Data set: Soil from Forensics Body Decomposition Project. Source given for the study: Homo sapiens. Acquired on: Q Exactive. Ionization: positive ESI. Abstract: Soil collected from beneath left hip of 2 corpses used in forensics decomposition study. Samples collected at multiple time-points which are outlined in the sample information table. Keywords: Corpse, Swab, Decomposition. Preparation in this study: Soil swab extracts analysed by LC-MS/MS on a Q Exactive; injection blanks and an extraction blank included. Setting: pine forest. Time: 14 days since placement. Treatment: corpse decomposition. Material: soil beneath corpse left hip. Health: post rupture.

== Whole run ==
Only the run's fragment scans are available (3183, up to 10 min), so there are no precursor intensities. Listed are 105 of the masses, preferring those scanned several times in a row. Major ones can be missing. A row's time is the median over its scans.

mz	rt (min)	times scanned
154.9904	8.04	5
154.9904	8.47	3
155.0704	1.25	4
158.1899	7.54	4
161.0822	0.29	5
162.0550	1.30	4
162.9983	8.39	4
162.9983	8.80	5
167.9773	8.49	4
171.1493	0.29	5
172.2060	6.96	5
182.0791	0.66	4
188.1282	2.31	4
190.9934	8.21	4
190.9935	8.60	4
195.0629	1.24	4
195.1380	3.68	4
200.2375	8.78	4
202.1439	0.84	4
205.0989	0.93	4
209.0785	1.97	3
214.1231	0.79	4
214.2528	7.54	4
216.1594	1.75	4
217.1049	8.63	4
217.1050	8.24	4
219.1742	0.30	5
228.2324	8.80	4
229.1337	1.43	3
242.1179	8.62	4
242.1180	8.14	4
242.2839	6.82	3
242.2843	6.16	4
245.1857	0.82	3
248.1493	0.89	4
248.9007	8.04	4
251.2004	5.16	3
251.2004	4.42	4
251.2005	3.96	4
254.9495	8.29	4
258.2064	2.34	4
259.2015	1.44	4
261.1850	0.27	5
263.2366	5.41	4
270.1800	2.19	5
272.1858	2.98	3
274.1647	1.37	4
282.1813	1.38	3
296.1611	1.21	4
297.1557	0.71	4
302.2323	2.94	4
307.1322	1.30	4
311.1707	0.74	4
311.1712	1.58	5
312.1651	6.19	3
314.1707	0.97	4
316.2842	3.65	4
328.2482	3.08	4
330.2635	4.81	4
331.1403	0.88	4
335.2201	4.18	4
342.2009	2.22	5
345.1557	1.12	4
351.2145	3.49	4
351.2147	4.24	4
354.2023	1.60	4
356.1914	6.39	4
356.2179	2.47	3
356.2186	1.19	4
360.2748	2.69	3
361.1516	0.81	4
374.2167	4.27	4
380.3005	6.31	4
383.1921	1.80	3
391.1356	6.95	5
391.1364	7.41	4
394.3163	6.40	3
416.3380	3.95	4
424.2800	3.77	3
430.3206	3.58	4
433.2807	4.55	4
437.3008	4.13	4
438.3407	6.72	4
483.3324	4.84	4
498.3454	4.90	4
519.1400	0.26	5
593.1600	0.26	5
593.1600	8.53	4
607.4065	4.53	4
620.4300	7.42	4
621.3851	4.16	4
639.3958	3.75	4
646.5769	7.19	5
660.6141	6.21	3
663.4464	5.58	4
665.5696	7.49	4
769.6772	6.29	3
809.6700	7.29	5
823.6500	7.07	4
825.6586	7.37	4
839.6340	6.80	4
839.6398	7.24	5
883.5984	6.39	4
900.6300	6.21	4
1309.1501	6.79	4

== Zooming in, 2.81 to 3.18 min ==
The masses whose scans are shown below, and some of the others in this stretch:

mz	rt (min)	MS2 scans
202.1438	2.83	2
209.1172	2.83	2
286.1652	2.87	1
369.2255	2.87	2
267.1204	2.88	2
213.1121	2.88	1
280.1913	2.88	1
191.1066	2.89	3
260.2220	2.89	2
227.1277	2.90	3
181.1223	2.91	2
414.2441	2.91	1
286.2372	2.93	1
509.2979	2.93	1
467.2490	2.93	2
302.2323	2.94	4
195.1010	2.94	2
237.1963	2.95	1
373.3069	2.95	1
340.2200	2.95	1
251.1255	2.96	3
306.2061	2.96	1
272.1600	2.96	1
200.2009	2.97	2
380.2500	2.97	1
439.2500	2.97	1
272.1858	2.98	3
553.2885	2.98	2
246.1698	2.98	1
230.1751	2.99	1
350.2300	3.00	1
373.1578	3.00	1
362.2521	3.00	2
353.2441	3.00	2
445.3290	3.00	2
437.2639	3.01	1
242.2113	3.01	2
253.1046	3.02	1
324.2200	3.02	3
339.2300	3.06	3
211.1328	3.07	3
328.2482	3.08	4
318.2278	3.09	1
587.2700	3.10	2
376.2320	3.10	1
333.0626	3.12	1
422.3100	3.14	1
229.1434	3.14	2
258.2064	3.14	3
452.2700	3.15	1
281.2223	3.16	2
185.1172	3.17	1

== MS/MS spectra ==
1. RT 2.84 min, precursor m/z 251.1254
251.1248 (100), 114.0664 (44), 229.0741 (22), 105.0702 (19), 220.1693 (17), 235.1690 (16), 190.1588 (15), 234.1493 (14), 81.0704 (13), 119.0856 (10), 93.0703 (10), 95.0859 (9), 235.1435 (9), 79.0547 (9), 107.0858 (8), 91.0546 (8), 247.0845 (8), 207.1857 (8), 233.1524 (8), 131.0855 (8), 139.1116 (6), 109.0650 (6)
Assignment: Best ion formula, uncertain: C12H20NaO4+. A better scan would help confirm this.

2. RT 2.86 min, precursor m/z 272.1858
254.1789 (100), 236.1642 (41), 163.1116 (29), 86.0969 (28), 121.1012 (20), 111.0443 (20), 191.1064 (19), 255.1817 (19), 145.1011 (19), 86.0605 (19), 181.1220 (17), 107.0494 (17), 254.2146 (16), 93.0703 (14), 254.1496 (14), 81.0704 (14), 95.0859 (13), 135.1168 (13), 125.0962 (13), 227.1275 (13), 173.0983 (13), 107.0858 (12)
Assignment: Best ion formula, uncertain: C14H26NO4+. Estimated probability 0.84.
Peak assignments: 81.0704 C6H9+ | 86.0605 C4H8NO+ | 86.0969 C5H12N+ | 93.0703 C7H9+ | 95.0859 C7H11+ | 107.0494 C7H7O+ | 107.0858 C8H11+ | 111.0443 C6H7O2+ | 135.1168 C10H15+ | 145.1011 C11H13+ | 163.1116 C11H15O+ | 181.1220 C11H17O2+ | 191.1064 C12H15O2+ | 227.1275 C12H19O4+ | 236.1642 C14H22NO2+

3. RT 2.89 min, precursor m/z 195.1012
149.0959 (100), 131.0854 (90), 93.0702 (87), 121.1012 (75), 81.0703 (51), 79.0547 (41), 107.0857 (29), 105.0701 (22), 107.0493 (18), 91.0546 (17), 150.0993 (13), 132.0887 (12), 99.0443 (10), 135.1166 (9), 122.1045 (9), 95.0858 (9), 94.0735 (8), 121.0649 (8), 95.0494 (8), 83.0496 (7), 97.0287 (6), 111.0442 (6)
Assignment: Composition C11H15O3+; not identified further. Estimated probability 1.00.
Peak assignments: 79.0547 C6H7+ | 81.0703 C6H9+ | 83.0496 C5H7O+ | 91.0546 C7H7+ | 93.0702 C7H9+ | 95.0494 C6H7O+ | 95.0858 C7H11+ | 97.0287 C5H5O2+ | 99.0443 C5H7O2+ | 105.0701 C8H9+ | 107.0493 C7H7O+ | 107.0857 C8H11+ | 111.0442 C6H7O2+ | 121.0649 C8H9O+ | 131.0854 C10H11+ | 149.0959 C10H13O+

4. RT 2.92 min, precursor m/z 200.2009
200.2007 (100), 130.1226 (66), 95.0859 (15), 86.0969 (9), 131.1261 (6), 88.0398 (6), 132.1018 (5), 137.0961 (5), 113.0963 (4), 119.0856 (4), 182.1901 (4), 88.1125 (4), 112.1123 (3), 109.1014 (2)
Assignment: C12H26NO+; most likely C12H25NO as [M+H]+. No structure assigned. Estimated probability 0.94.
Peak assignments: 86.0969 C5H12N+ | 88.1125 C5H14N+ | 95.0859 C7H11+ | 112.1123 C7H14N+ | 113.0963 C7H13O+ | 130.1226 C7H16NO+ | 182.1901 C12H24N+ | 200.2007 C12H26NO+ (precursor)

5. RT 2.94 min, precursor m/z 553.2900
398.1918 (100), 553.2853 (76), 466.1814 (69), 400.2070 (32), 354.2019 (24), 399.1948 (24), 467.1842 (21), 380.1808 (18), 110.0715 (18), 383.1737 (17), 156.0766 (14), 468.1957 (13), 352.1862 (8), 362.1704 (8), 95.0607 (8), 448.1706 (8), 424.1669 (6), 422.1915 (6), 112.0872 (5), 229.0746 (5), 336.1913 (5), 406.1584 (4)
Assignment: By mass alone: 156.0766 C6H10N3O2+, 112.0872 C5H10N3+, 110.0715 C5H8N3+, 95.0607 C5H7N2+.

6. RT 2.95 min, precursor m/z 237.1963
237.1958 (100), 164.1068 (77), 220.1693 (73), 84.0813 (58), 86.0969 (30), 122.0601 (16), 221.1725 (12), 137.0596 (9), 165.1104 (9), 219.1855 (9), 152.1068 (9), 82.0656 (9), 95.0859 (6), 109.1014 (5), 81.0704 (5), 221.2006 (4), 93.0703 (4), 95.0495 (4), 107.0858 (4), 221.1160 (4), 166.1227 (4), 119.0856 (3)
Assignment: C14H25N2O+; most likely C14H24N2O as [M+H]+. No structure assigned. Estimated probability 0.81.
Peak assignments: 81.0704 C6H9+ | 82.0656 C5H8N+ | 84.0813 C5H10N+ | 86.0969 C5H12N+ | 93.0703 C7H9+ | 95.0495 C6H7O+ | 95.0859 C7H11+ | 107.0858 C8H11+ | 109.1014 C8H13+ | 119.0856 C9H11+ | 122.0601 C7H8NO+ | 152.1068 C9H14NO+ | 164.1068 C10H14NO+ | 166.1227 C10H16NO+ | 219.1855 C14H23N2+ | 220.1693 C14H22NO+ | 237.1958 C14H25N2O+ (precursor)

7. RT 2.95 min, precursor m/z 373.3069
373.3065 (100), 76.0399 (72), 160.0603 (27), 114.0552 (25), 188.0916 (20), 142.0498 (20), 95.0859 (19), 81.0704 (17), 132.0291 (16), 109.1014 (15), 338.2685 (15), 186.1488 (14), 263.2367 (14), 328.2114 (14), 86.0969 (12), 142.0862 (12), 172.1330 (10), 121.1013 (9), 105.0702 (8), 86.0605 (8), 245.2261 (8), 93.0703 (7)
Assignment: By mass alone: 142.0498 C6H8NO3+, 114.0552 C5H8NO2+, 109.1014 C8H13+, 105.0702 C8H9+, 95.0859 C7H11+, 93.0703 C7H9+, 86.0969 C5H12N+, 86.0605 C4H8NO+, 81.0704 C6H9+, 76.0399 C2H6NO2+.

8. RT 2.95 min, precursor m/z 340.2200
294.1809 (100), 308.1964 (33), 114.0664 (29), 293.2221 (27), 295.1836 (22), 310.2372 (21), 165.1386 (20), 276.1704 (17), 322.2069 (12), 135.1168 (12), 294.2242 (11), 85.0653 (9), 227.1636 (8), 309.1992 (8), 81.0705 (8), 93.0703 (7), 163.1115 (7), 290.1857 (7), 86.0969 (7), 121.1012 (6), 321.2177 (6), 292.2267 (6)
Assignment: By mass alone: 135.1168 C10H15+, 114.0664 C4H8N3O+, 93.0703 C7H9+, 86.0969 C5H12N+, 85.0653 C5H9O+, 81.0705 C6H9+.

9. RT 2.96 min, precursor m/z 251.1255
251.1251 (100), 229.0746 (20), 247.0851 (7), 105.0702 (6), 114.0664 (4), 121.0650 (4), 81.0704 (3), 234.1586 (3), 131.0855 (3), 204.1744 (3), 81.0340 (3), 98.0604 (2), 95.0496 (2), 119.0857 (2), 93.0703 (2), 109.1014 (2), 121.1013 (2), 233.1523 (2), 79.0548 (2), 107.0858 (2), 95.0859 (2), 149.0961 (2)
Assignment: Best ion formula, uncertain: C12H20NaO4+. Another ion of the same compound would help confirm this.

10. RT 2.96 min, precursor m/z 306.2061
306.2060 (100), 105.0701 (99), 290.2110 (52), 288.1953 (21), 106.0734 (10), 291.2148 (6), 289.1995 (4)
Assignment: Composition C18H28NO3+; not identified further. Estimated probability 1.00.
Peak assignments: 105.0701 C8H9+ | 288.1953 C18H26NO2+ | 306.2060 C18H28NO3+ (precursor)

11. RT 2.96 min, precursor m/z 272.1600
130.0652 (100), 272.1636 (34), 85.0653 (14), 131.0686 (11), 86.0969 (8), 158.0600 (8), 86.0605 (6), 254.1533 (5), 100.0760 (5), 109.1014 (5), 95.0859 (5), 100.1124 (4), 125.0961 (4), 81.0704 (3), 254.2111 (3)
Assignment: C12H22N3O4+ fits the precursor's mass; [M+H]+ of C12H21N3O4. Structure not assigned.
Peak assignments: 85.0653 C5H9O+ | 86.0605 C4H8NO+ | 86.0969 C5H12N+ | 95.0859 C7H11+ | 100.0760 C5H10NO+ | 100.1124 C6H14N+ | 109.1014 C8H13+ | 130.0652 C9H8N+ | 158.0600 C10H8NO+ | 272.1636 C12H22N3O4+ (precursor)

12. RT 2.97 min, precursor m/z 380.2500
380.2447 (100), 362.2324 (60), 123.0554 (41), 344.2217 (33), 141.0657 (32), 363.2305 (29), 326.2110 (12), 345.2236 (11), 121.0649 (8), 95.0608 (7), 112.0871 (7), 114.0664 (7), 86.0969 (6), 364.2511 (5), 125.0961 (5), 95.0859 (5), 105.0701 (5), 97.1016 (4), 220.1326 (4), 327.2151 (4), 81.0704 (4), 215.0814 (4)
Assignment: By mass alone: 141.0657 C6H9N2O2+, 123.0554 C6H7N2O+, 121.0649 C8H9O+, 114.0664 C4H8N3O+, 112.0871 C5H10N3+, 105.0701 C8H9+, 97.1016 C7H13+, 95.0859 C7H11+, 95.0608 C5H7N2+, 86.0969 C5H12N+, 81.0704 C6H9+.

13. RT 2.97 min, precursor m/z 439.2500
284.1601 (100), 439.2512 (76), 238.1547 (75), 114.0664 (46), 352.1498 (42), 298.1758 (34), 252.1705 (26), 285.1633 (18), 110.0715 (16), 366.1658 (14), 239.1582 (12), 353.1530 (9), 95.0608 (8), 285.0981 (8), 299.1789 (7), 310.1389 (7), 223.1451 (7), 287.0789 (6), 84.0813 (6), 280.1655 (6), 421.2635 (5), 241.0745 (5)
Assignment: By mass alone: 114.0664 C4H8N3O+, 110.0715 C5H8N3+, 95.0608 C5H7N2+, 84.0813 C5H10N+.

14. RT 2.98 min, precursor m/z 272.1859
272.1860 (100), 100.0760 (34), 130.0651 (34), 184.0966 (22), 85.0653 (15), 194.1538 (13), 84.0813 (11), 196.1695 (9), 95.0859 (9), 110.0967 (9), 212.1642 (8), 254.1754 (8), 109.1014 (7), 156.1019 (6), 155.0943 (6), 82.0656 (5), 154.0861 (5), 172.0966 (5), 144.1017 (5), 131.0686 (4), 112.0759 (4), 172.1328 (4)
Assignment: Composition C14H26NO4+; not identified further. Estimated probability 0.96.
Peak assignments: 82.0656 C5H8N+ | 84.0813 C5H10N+ | 85.0653 C5H9O+ | 95.0859 C7H11+ | 100.0760 C5H10NO+ | 109.1014 C8H13+ | 110.0967 C7H12N+ | 112.0759 C6H10NO+ | 130.0651 C9H8N+ | 144.1017 C7H14NO2+ | 154.0861 C8H12NO2+ | 156.1019 C8H14NO2+ | 172.0966 C8H14NO3+ | 172.1328 C9H18NO2+ | 184.0966 C9H14NO3+ | 194.1538 C12H20NO+ | 196.1695 C12H22NO+ | 212.1642 C12H22NO2+ | 254.1754 C14H24NO3+ | 272.1860 C14H26NO4+ (precursor)

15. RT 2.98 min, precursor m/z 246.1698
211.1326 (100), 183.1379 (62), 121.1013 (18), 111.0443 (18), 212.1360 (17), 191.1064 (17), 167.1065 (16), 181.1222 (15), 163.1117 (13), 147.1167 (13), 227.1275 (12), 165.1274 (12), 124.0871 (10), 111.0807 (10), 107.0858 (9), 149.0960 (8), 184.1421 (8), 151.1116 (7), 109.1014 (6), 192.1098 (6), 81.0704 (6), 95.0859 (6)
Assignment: C12H24NO4+; most likely C12H20O4 as [M+NH4]+. No structure assigned. Estimated probability 0.93.
Peak assignments: 81.0704 C6H9+ | 95.0859 C7H11+ | 107.0858 C8H11+ | 109.1014 C8H13+ | 111.0443 C6H7O2+ | 111.0807 C7H11O+ | 147.1167 C11H15+ | 149.0960 C10H13O+ | 151.1116 C10H15O+ | 163.1117 C11H15O+ | 165.1274 C11H17O+ | 167.1065 C10H15O2+ | 181.1222 C11H17O2+ | 183.1379 C11H19O2+ | 211.1326 C12H19O3+

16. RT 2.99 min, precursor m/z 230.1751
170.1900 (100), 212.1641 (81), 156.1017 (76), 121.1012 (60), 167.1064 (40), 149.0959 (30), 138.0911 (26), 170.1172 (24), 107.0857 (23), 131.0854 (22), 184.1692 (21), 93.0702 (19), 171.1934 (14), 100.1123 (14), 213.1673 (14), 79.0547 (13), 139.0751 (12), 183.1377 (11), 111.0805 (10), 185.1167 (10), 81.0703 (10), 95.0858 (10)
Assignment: Composition C12H24NO3+; not identified further. Estimated probability 1.00.
Peak assignments: 79.0547 C6H7+ | 81.0703 C6H9+ | 93.0702 C7H9+ | 95.0858 C7H11+ | 100.1123 C6H14N+ | 107.0857 C8H11+ | 111.0805 C7H11O+ | 131.0854 C10H11+ | 149.0959 C10H13O+ | 156.1017 C8H14NO2+ | 167.1064 C10H15O2+ | 170.1172 C9H16NO2+ | 183.1377 C11H19O2+ | 184.1692 C11H22NO+ | 185.1167 C10H17O3+ | 212.1641 C12H22NO2+

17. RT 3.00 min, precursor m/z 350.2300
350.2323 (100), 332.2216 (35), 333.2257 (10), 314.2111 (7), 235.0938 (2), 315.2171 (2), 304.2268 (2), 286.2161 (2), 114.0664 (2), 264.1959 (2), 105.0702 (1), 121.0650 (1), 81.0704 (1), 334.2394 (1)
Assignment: Best ion formula, uncertain: C18H33NNaO4+. Another ion of the same compound would help confirm this.

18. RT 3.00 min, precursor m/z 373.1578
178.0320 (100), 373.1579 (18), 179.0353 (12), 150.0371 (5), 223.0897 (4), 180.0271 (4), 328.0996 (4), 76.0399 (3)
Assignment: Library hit: Desacetyldiltiazem; C20H24N2O3S; [M+H]+; COc1ccc(C2Sc3ccccc3N(CCN(C)C)C(=O)C2O)cc1. Class: Organoheterocyclic compounds > Benzothiazepines.
Peak assignments: 150.0371 C8H8NS+ | 178.0320 C9H8NOS+ | 223.0897 C11H15N2OS+ | 328.0996 C18H18NO3S+ | 373.1579 C20H25N2O3S+ (precursor)

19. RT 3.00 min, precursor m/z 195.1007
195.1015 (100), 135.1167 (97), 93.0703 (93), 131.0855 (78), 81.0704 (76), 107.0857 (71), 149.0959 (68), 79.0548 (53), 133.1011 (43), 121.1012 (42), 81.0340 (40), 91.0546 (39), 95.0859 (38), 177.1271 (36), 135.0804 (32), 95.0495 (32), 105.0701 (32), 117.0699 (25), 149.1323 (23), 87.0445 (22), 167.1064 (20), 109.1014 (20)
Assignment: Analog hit: 3a-hydroxy-3,5a,9-trimethyl-2H,3H,3aH,4H,5H,5aH,6H,7H,8H,9bH-naphtho[1,2-b]furan-2-one | CC1=C2C3OC(=O)C(C)C3(O)CCC2(C)CCC1 | [M+H]+ | delta -56.0626 | -C4H8. (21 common, 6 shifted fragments) Ion C11H15O3+, neutral C11H14O3. The scaffold is a hypothesis.
Peak assignments: 79.0548 C6H7+ | 81.0340 C5H5O+ | 81.0704 C6H9+ | 91.0546 C7H7+ | 93.0703 C7H9+ | 95.0495 C6H7O+ | 95.0859 C7H11+ | 105.0701 C8H9+ | 107.0857 C8H11+ | 109.1014 C8H13+ | 131.0855 C10H11+ | 135.0804 C9H11O+ | 149.0959 C10H13O+ | 195.1015 C11H15O3+ (precursor)

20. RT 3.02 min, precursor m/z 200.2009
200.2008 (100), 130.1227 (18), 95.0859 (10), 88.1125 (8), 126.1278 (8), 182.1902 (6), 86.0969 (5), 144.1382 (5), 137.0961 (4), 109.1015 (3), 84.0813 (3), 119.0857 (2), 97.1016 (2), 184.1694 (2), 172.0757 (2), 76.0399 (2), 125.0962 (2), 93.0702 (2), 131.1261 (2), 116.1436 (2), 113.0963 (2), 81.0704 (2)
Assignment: C12H26NO+; most likely C12H25NO as [M+H]+. No structure assigned. Estimated probability 0.95.
Peak assignments: 81.0704 C6H9+ | 84.0813 C5H10N+ | 86.0969 C5H12N+ | 88.1125 C5H14N+ | 93.0702 C7H9+ | 95.0859 C7H11+ | 97.1016 C7H13+ | 109.1015 C8H13+ | 113.0963 C7H13O+ | 116.1436 C7H18N+ | 126.1278 C8H16N+ | 130.1227 C7H16NO+ | 144.1382 C8H18NO+ | 182.1902 C12H24N+ | 184.1694 C11H22NO+ | 200.2008 C12H26NO+ (precursor)
Chance of each structure for C12H25NO [M+H]+: amylamine-C7:0, CCCCCCC(=O)NCCCCC (0.25) | other (0.75)

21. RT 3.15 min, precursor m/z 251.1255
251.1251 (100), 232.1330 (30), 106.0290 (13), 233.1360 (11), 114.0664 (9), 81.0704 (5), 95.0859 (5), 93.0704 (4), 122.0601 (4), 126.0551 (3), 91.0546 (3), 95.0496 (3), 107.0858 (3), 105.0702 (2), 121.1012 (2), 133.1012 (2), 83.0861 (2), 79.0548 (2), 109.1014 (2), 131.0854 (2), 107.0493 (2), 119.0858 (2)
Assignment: Appears at about the same time as scan 15, and together they fit one molecule, C12H20O4, as [M+NH4]+ there and [M+Na]+ here. The ion is then C12H20NaO4+.

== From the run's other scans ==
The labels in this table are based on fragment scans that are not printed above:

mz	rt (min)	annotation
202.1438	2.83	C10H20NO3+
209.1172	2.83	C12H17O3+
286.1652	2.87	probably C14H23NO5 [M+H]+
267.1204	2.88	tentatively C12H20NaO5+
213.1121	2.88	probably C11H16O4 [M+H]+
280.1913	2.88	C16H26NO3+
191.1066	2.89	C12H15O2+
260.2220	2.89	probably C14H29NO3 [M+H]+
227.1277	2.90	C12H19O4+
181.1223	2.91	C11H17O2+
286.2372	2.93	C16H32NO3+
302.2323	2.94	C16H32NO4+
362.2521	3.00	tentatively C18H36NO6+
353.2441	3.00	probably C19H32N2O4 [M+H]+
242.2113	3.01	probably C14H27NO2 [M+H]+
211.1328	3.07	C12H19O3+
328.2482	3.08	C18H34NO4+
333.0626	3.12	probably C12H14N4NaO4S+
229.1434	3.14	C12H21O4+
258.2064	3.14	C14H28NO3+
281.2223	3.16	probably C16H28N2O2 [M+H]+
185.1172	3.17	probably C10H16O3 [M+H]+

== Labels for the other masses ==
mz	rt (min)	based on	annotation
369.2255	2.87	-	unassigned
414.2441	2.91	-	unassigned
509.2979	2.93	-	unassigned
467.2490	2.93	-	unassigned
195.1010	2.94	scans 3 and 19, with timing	probably [M+H-H2O]+ of the molecule that gives 213.1121 (C11H16O4)
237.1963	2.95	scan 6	probably C14H24N2O [M+H]+
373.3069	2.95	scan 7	unassigned
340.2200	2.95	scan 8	unassigned
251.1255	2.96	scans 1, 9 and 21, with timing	probably [M+Na]+ of the molecule that gives 246.1698 (C12H20O4)
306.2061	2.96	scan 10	C18H28NO3+
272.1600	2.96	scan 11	probably C12H21N3O4 [M+H]+
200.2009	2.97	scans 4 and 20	probably C12H25NO [M+H]+
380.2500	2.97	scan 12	unassigned
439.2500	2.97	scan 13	unassigned
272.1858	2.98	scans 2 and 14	tentatively C14H26NO4+
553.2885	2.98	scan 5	unassigned
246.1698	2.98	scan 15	probably C12H20O4 [M+NH4]+
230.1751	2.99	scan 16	C12H24NO3+
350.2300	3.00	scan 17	tentatively C18H33NNaO4+
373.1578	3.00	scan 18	putatively Desacetyldiltiazem, C20H24N2O3S [M+H]+
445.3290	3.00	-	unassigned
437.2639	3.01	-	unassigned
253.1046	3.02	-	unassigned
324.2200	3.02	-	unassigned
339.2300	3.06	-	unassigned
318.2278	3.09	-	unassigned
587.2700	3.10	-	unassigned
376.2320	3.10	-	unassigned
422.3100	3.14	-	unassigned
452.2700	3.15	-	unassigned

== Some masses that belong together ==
- At 2.88 min, 2 masses probably come from one molecule, C11H16O4: 213.1121 [M+H]+ and 195.1010 [M+H-H2O]+.
- At 2.98 min, 2 masses probably come from one molecule, C12H20O4: 246.1698 [M+NH4]+ and 251.1255 [M+Na]+.